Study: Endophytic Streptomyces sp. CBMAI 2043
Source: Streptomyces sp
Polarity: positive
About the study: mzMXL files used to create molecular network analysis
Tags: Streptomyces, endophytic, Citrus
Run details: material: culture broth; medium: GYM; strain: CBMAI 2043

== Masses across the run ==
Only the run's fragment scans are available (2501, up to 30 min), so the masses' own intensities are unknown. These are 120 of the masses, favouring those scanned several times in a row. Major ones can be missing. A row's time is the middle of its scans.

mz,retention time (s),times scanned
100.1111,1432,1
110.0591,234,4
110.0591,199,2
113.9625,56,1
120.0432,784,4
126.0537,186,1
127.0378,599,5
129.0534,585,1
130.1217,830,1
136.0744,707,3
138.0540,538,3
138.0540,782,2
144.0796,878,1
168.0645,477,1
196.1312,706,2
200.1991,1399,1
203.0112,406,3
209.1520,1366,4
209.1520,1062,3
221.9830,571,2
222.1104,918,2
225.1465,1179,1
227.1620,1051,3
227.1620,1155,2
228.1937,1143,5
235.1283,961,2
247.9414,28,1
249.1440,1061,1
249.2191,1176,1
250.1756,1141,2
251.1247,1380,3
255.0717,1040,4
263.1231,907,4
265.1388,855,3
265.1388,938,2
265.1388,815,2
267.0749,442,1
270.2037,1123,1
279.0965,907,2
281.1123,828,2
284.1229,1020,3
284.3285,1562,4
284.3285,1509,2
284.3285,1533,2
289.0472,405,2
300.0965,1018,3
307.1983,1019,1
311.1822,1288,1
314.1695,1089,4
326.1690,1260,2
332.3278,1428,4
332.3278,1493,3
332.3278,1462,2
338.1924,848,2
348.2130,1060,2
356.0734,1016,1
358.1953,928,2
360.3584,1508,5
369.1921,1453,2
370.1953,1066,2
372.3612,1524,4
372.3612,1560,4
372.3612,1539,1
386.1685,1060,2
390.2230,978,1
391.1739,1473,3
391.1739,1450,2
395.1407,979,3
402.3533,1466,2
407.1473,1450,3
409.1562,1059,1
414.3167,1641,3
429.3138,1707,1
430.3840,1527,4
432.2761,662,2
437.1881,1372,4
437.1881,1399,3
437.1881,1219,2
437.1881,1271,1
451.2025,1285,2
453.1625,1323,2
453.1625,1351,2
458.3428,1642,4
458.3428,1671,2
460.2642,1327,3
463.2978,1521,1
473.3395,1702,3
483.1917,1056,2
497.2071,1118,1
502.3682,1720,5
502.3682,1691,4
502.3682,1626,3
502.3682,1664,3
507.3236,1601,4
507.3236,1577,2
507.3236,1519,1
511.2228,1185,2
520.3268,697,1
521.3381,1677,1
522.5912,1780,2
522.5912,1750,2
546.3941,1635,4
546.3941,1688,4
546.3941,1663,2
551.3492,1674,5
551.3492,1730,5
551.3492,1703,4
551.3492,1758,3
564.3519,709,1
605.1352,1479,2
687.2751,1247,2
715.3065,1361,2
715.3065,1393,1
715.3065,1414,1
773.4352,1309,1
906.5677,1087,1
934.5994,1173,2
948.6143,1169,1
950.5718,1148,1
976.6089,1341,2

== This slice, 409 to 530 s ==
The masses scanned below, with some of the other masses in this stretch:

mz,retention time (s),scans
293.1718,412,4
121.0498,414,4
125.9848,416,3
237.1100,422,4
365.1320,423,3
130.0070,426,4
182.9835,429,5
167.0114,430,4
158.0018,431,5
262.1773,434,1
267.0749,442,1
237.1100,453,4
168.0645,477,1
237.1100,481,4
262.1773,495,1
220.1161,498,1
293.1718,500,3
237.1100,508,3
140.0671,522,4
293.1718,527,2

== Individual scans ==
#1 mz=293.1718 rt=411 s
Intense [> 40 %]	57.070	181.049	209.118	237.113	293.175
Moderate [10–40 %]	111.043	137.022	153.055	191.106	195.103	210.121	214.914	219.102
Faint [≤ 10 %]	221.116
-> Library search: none. Candidate ion formulas, none certain: C17H25O4+, score 0.83. If right, neutral C17H24O4, [M+H]+. Assuming C17H25O4+: assigned ions: 237.113 C13H17O4+, 219.102 C13H15O3+, 209.118 C12H17O3+, 191.106 C12H15O2+, 181.049 C9H9O4+, 153.055 C8H9O3+, 111.043 C6H7O2+, 57.070 C4H9+.

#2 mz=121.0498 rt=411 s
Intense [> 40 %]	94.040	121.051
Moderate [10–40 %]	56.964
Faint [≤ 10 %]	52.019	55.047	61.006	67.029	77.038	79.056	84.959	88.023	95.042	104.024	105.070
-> Tentatively Purine, c1ncc2nc[nH]c2n1 (C5H4N4, [M+H]+). Confidence 0.69.
Annotated peaks:
- 52.019: C3H2N+
- 67.029: C3H3N2+
- 94.040: C4H4N3+
- 121.051: C5H5N4+ (precursor)
Possible structures for C5H4N4 [M+H]+ (probability):
- Purine, c1ncc2nc[nH]c2n1, p=69%
- 2,4,7,8-tetrazabicyclo[4.2.1]nona-1(8),2,4,6(9)-tetraene, C1=NC=Nc2cc1[nH]n2, p=3%
- not listed, p=28%

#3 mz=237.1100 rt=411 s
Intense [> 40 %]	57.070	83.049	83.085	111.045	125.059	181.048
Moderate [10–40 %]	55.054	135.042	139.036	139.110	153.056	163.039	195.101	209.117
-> Ion formula C13H17O4+; adduct and structure open. Confidence 0.98.
Annotated peaks:
- 55.054: C4H7+
- 57.070: C4H9+
- 83.049: C5H7O+
- 83.085: C6H11+
- 111.045: C6H7O2+
- 125.059: C7H9O2+
- 163.039: C9H7O3+
- 195.101: C11H15O3+
- 209.117: C12H17O3+
Possible structures for C13H16O4 [M+H]+ (probability):
- COc1cc2c(cc1OC)C(=O)CC(C)(C)O2, p=10%
- not listed, p=90%

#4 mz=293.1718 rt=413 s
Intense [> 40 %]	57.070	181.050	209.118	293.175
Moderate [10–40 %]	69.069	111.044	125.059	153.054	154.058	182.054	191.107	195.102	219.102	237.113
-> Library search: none. Candidate ion formulas, none certain: C17H25O4+, score 0.90. If right, neutral C17H24O4, [M+H]+. Assuming C17H25O4+: peaks explained: 237.113 C13H17O4+, 219.102 C13H15O3+, 209.118 C12H17O3+, 195.102 C11H15O3+, 191.107 C12H15O2+, 181.050 C9H9O4+, 153.054 C8H9O3+, 125.059 C7H9O2+, 111.044 C6H7O2+, 69.069 C5H9+, 57.070 C4H9+. Mass differences fit C4H8 to 237.113.

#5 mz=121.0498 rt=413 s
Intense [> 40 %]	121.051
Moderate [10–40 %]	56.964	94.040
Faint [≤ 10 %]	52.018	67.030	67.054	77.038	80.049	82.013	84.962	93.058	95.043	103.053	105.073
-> Likely formula C5H4N4 ([M+H]+, ion C5H5N4+). A better scan would help confirm this. Confidence 0.93.
Annotated peaks:
- 52.018: C3H2N+
- 67.030: C3H3N2+
- 94.040: C4H4N3+
- 121.051: C5H5N4+ (precursor)
Possible structures for C5H4N4 [M+H]+ (probability):
- Purine, c1ncc2nc[nH]c2n1, p=34%
- 1H-pyrrolo[2,3-d]imidazol-5-imine, N=C1C=c2[nH]cnc2=N1, p=5%
- 2-(1H-azirin-2-yl)-1,3,5-triazine, C1=C(c2ncncn2)N1, p=4%
- 2,4,7,8-tetrazabicyclo[4.2.1]nona-1(8),2,4,6(9)-tetraene, C1=NC=Nc2cc1[nH]n2, p=3%
- not listed, p=54%

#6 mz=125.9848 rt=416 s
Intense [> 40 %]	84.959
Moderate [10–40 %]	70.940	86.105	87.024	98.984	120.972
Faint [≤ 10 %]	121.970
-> Reads as inorganic or metal-containing ion. Confidence 0.65.

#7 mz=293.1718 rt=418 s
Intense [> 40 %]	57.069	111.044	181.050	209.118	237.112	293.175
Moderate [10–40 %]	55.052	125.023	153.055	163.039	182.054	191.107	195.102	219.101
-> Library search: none. Candidate ion formulas, none certain: C17H25O4+, score 0.70. If right, neutral C17H24O4, [M+H]+. Assuming C17H25O4+: fragment formulas: 237.112 C13H17O4+, 219.101 C13H15O3+, 209.118 C12H17O3+, 195.102 C11H15O3+, 191.107 C12H15O2+, 181.050 C9H9O4+, 163.039 C9H7O3+, 153.055 C8H9O3+, 125.023 C6H5O3+, 111.044 C6H7O2+, 57.069 C4H9+. Mass differences fit C4H8 to 237.112.

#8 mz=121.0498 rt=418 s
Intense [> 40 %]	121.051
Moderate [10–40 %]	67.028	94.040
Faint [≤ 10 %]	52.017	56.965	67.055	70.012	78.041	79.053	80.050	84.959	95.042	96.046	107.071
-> Likely formula C5H4N4 ([M+H]+, ion C5H5N4+). A better scan would help confirm this. Confidence 0.93.
Annotated peaks:
- 52.017: C3H2N+
- 94.040: C4H4N3+
- 121.051: C5H5N4+ (precursor)
Possible structures for C5H4N4 [M+H]+ (probability):
- Purine, c1ncc2nc[nH]c2n1, p=34%
- 1H-pyrrolo[2,3-d]imidazol-5-imine, N=C1C=c2[nH]cnc2=N1, p=5%
- 2-(1H-azirin-2-yl)-1,3,5-triazine, C1=C(c2ncncn2)N1, p=4%
- 2,4,7,8-tetrazabicyclo[4.2.1]nona-1(8),2,4,6(9)-tetraene, C1=NC=Nc2cc1[nH]n2, p=3%
- not listed, p=54%

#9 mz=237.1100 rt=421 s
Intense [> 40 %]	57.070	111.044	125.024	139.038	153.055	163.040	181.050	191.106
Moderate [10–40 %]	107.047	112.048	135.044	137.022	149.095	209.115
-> Ion formula C13H17O4+; adduct and structure open. Confidence 0.99.
Annotated peaks:
- 57.070: C4H9+
- 111.044: C6H7O2+
- 135.044: C8H7O2+
- 149.095: C10H13O+
- 153.055: C8H9O3+
- 181.050: C9H9O4+
- 191.106: C12H15O2+

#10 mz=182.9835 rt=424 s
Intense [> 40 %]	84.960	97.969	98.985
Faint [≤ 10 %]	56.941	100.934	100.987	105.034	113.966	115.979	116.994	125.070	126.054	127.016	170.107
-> Reads as inorganic or metal-containing ion. Confidence 0.80.

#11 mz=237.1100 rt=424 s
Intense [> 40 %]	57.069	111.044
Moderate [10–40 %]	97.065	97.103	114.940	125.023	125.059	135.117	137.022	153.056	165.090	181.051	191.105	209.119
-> Ion formula C13H17O4+; adduct and structure open. Confidence 0.98.
Annotated peaks:
- 57.069: C4H9+
- 97.065: C6H9O+
- 111.044: C6H7O2+
- 125.023: C6H5O3+
- 125.059: C7H9O2+
- 135.117: C10H15+
- 165.090: C10H13O2+
Possible structures for C13H16O4 [M+H]+ (probability):
- COc1cc2c(cc1OC)C(=O)CC(C)(C)O2, p=14%
- not listed, p=86%

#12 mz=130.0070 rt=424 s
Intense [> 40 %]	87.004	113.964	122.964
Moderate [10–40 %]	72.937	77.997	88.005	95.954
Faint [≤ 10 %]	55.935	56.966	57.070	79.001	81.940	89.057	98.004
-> Reads as iron adduct ion (FeC4H10O+). Confidence 0.97.

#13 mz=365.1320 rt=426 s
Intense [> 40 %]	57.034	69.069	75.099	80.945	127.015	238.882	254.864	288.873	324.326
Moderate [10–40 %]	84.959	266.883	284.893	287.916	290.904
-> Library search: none. No confident formula. Small ions: 69.069 C5H9+, 57.034 C3H5O+.

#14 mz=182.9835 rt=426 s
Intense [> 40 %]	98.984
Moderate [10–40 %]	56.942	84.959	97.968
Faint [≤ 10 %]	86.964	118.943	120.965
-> Reads as inorganic or metal-containing ion. Confidence 0.80.

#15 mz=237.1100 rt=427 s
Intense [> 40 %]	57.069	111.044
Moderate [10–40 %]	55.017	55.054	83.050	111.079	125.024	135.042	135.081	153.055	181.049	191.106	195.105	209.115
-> Ion formula C13H17O4+; adduct and structure open. Confidence 0.99.
Annotated peaks:
- 55.017: C3H3O+
- 55.054: C4H7+
- 57.069: C4H9+
- 83.050: C5H7O+
- 111.044: C6H7O2+
- 135.081: C9H11O+
- 153.055: C8H9O3+
- 181.049: C9H9O4+
- 191.106: C12H15O2+

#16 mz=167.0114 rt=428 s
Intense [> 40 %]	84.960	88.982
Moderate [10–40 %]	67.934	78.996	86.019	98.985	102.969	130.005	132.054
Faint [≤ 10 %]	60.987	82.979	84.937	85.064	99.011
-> Reads as inorganic or metal-containing ion. Confidence 0.80.

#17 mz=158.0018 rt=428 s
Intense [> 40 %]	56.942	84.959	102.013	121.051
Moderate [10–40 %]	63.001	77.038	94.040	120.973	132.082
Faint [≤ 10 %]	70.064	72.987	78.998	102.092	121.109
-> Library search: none. No confident formula.

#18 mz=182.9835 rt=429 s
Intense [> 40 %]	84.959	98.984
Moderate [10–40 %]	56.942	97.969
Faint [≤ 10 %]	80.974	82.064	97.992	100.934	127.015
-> Reads as inorganic or metal-containing ion. Confidence 0.80.

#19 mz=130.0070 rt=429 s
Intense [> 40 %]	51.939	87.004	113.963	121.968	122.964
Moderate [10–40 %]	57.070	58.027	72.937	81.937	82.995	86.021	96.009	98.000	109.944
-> Reads as iron adduct ion (FeC4H10O+). Confidence 0.97.

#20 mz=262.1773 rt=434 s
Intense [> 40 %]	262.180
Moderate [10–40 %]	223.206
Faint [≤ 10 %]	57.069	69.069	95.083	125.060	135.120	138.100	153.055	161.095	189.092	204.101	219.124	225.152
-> Ion formula probably C16H24NO2+.

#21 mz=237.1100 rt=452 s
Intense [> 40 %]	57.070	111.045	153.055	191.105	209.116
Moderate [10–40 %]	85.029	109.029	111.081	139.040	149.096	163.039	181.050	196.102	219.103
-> Ion formula C13H17O4+; adduct and structure open. Confidence 0.99.
Annotated peaks:
- 57.070: C4H9+
- 85.029: C4H5O2+
- 109.029: C6H5O2+
- 111.045: C6H7O2+
- 111.081: C7H11O+
- 139.040: C7H7O3+
- 149.096: C10H13O+
- 153.055: C8H9O3+
- 163.039: C9H7O3+
- 181.050: C9H9O4+

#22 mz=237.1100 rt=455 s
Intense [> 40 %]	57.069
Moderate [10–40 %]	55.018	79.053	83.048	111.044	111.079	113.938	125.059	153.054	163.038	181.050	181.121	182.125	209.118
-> Ion formula C13H17O4+; adduct and structure open. Confidence 0.98.
Annotated peaks:
- 55.018: C3H3O+
- 57.069: C4H9+
- 79.053: C6H7+
- 83.048: C5H7O+
- 111.044: C6H7O2+
- 125.059: C7H9O2+
- 153.054: C8H9O3+
- 181.050: C9H9O4+

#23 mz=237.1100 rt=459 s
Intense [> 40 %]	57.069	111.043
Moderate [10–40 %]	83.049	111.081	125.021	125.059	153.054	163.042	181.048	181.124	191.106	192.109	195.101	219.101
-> Ion formula C13H17O4+; adduct and structure open. Confidence 0.99.
Annotated peaks:
- 57.069: C4H9+
- 83.049: C5H7O+
- 111.081: C7H11O+
- 125.059: C7H9O2+
- 153.054: C8H9O3+
- 191.106: C12H15O2+
- 195.101: C11H15O3+
- 219.101: C13H15O3+

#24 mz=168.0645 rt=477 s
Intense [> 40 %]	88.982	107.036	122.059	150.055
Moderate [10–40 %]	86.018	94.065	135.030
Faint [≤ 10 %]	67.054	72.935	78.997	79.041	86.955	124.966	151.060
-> Likely formula C8H9NO3 ([M+H]+, ion C8H10NO3+). Confidence 0.99. Class: Benzene and substituted derivatives.
Annotated peaks:
- 67.054: C5H7+
- 94.065: C6H8N+
- 107.036: C6H5NO+•
- 122.059: C7H8NO+
- 135.030: C7H5NO2+•
- 150.055: C8H8NO2+
Possible structures for C8H9NO3 [M+H]+ (probability):
- 2-Amino-3-methoxybenzoic acid, COc1cccc(C(=O)O)c1N, p=23%
- not listed, p=77%

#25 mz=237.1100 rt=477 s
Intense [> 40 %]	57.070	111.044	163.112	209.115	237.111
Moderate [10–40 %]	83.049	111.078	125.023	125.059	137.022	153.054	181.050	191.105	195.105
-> Ion formula C13H17O4+; adduct and structure open. Confidence 0.99.
Annotated peaks:
- 57.070: C4H9+
- 83.049: C5H7O+
- 111.044: C6H7O2+
- 125.023: C6H5O3+
- 125.059: C7H9O2+
- 153.054: C8H9O3+
- 163.112: C11H15O+
- 237.111: C13H17O4+ (precursor)

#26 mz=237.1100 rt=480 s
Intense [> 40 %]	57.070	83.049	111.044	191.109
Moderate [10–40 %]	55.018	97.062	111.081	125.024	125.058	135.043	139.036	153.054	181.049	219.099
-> Ion formula C13H17O4+; adduct and structure open. Confidence 0.99.
Annotated peaks:
- 55.018: C3H3O+
- 57.070: C4H9+
- 83.049: C5H7O+
- 111.044: C6H7O2+
- 111.081: C7H11O+
- 125.024: C6H5O3+
- 135.043: C8H7O2+
- 153.054: C8H9O3+
- 181.049: C9H9O4+

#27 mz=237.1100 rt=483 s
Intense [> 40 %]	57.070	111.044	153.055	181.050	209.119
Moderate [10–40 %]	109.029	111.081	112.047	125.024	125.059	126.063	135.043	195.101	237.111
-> Ion formula C13H17O4+; adduct and structure open. Confidence 0.99.
Annotated peaks:
- 57.070: C4H9+
- 109.029: C6H5O2+
- 111.044: C6H7O2+
- 111.081: C7H11O+
- 125.024: C6H5O3+
- 125.059: C7H9O2+
- 135.043: C8H7O2+
- 153.055: C8H9O3+
- 181.050: C9H9O4+
- 195.101: C11H15O3+
- 237.111: C13H17O4+ (precursor)

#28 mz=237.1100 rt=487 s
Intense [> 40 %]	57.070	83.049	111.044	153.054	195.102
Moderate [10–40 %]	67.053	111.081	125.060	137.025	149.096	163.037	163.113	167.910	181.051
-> Ion formula C13H17O4+; adduct and structure open. Confidence 0.98.
Annotated peaks:
- 57.070: C4H9+
- 67.053: C5H7+
- 83.049: C5H7O+
- 111.044: C6H7O2+
- 111.081: C7H11O+
- 125.060: C7H9O2+
- 149.096: C10H13O+
- 153.054: C8H9O3+
- 195.102: C11H15O3+

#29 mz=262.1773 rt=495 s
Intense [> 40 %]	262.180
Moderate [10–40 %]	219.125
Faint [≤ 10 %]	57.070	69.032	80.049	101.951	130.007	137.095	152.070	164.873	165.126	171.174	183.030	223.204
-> Ion formula probably C16H24NO2+.

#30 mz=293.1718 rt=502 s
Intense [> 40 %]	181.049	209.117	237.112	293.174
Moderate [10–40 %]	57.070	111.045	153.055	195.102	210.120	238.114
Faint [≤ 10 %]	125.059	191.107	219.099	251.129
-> Formula C17H24O4 ([M+H]+), rings plus double bonds: 6. No structure assigned.
Annotated peaks:
- 57.070: C4H9+
- 111.045: C6H7O2+
- 125.059: C7H9O2+
- 153.055: C8H9O3+
- 181.049: C9H9O4+
- 191.107: C12H15O2+
- 195.102: C11H15O3+
- 209.117: C12H17O3+
- 237.112: C13H17O4+
- 251.129: C14H19O4+
- 293.174: C17H25O4+ (precursor)

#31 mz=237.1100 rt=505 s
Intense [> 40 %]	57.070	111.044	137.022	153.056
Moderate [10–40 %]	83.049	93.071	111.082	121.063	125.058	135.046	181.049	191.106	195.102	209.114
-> Ion formula C13H17O4+; adduct and structure open. Confidence 0.98.
Annotated peaks:
- 57.070: C4H9+
- 83.049: C5H7O+
- 111.044: C6H7O2+
- 137.022: C7H5O3+
- 181.049: C9H9O4+
- 191.106: C12H15O2+
- 195.102: C11H15O3+
Possible structures for C13H16O4 [M+H]+ (probability):
- COc1cc2c(cc1OC)C(=O)CC(C)(C)O2, p=14%
- (5-acetyl-2-hydroxyphenyl) 2,2-dimethylpropanoate, CC(=O)c1ccc(O)c(OC(=O)C(C)(C)C)c1, p=5%
- 1-(5-acetyl-2,4-dihydroxyphenyl)-3-methylbutan-1-one, CC(=O)c1cc(C(=O)CC(C)C)c(O)cc1O, p=4%
- not listed, p=77%

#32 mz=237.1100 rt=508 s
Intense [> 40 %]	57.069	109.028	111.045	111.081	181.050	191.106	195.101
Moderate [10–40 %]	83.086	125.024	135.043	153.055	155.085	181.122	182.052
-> Ion formula C13H17O4+; adduct and structure open. Confidence 0.99.
Annotated peaks:
- 57.069: C4H9+
- 83.086: C6H11+
- 109.028: C6H5O2+
- 111.045: C6H7O2+
- 111.081: C7H11O+
- 125.024: C6H5O3+
- 135.043: C8H7O2+
- 153.055: C8H9O3+
- 155.085: C12H11+
- 181.050: C9H9O4+
- 181.122: C11H17O2+
- 191.106: C12H15O2+
- 195.101: C11H15O3+

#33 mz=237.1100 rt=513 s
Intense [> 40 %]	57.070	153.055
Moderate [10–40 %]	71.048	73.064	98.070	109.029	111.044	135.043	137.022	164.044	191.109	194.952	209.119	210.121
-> Ion formula C13H17O4+; adduct and structure open. Confidence 0.98.
Annotated peaks:
- 57.070: C4H9+
- 73.064: C4H9O+
- 109.029: C6H5O2+
- 111.044: C6H7O2+
- 135.043: C8H7O2+
- 153.055: C8H9O3+

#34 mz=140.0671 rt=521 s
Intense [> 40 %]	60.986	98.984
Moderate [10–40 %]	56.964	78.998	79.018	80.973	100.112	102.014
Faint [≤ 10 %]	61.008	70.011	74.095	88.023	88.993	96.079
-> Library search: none. No confident formula.

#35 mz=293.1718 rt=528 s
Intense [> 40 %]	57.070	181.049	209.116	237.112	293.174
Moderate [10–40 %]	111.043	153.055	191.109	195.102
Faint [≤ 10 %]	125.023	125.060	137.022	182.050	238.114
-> Level 4: C17H24O4 | [M+H]+.
Annotated peaks:
- 57.070: C4H9+
- 111.043: C6H7O2+
- 125.023: C6H5O3+
- 125.060: C7H9O2+
- 153.055: C8H9O3+
- 181.049: C9H9O4+
- 195.102: C11H15O3+
- 209.116: C12H17O3+
- 237.112: C13H17O4+
- 293.174: C17H25O4+ (precursor)

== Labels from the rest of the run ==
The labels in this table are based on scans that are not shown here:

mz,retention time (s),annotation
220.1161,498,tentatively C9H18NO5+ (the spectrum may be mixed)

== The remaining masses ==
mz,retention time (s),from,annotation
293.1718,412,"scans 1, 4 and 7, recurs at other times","unlabelled (perhaps background, or a peak's tail)"
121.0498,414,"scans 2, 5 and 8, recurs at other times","tentatively Purine, C5H4N4 [M+H]+ (perhaps background, or a peak's tail)"
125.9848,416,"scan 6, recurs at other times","probably an inorganic or metal-containing ion (perhaps background, or a peak's tail)"
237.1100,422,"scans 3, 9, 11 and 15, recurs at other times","C13H17O4+ (perhaps background, or a peak's tail)"
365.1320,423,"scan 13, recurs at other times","unlabelled (perhaps background, or a peak's tail)"
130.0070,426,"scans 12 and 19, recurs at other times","probably an iron adduct ion (perhaps background, or a peak's tail)"
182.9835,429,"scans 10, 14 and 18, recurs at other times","probably an inorganic or metal-containing ion (perhaps background, or a peak's tail)"
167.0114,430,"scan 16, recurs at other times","probably an inorganic or metal-containing ion (perhaps background, or a peak's tail)"
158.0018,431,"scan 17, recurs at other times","unlabelled (perhaps background, or a peak's tail)"
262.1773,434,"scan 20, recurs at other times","tentatively C16H24NO2+ (perhaps background, or a peak's tail)"
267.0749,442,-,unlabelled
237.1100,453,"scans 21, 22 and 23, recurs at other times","C13H17O4+ (perhaps background, or a peak's tail)"
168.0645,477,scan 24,probably C8H9NO3 [M+H]+
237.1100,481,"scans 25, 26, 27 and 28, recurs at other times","C13H17O4+ (perhaps background, or a peak's tail)"
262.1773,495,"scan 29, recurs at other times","tentatively C16H24NO2+ (perhaps background, or a peak's tail)"
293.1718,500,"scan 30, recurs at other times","probably C17H24O4 [M+H]+ (perhaps background, or a peak's tail)"
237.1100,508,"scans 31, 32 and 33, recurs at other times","C13H17O4+ (perhaps background, or a peak's tail)"
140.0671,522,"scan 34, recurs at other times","unlabelled (perhaps background, or a peak's tail)"
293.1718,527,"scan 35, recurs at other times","probably C17H24O4 [M+H]+ (perhaps background, or a peak's tail)"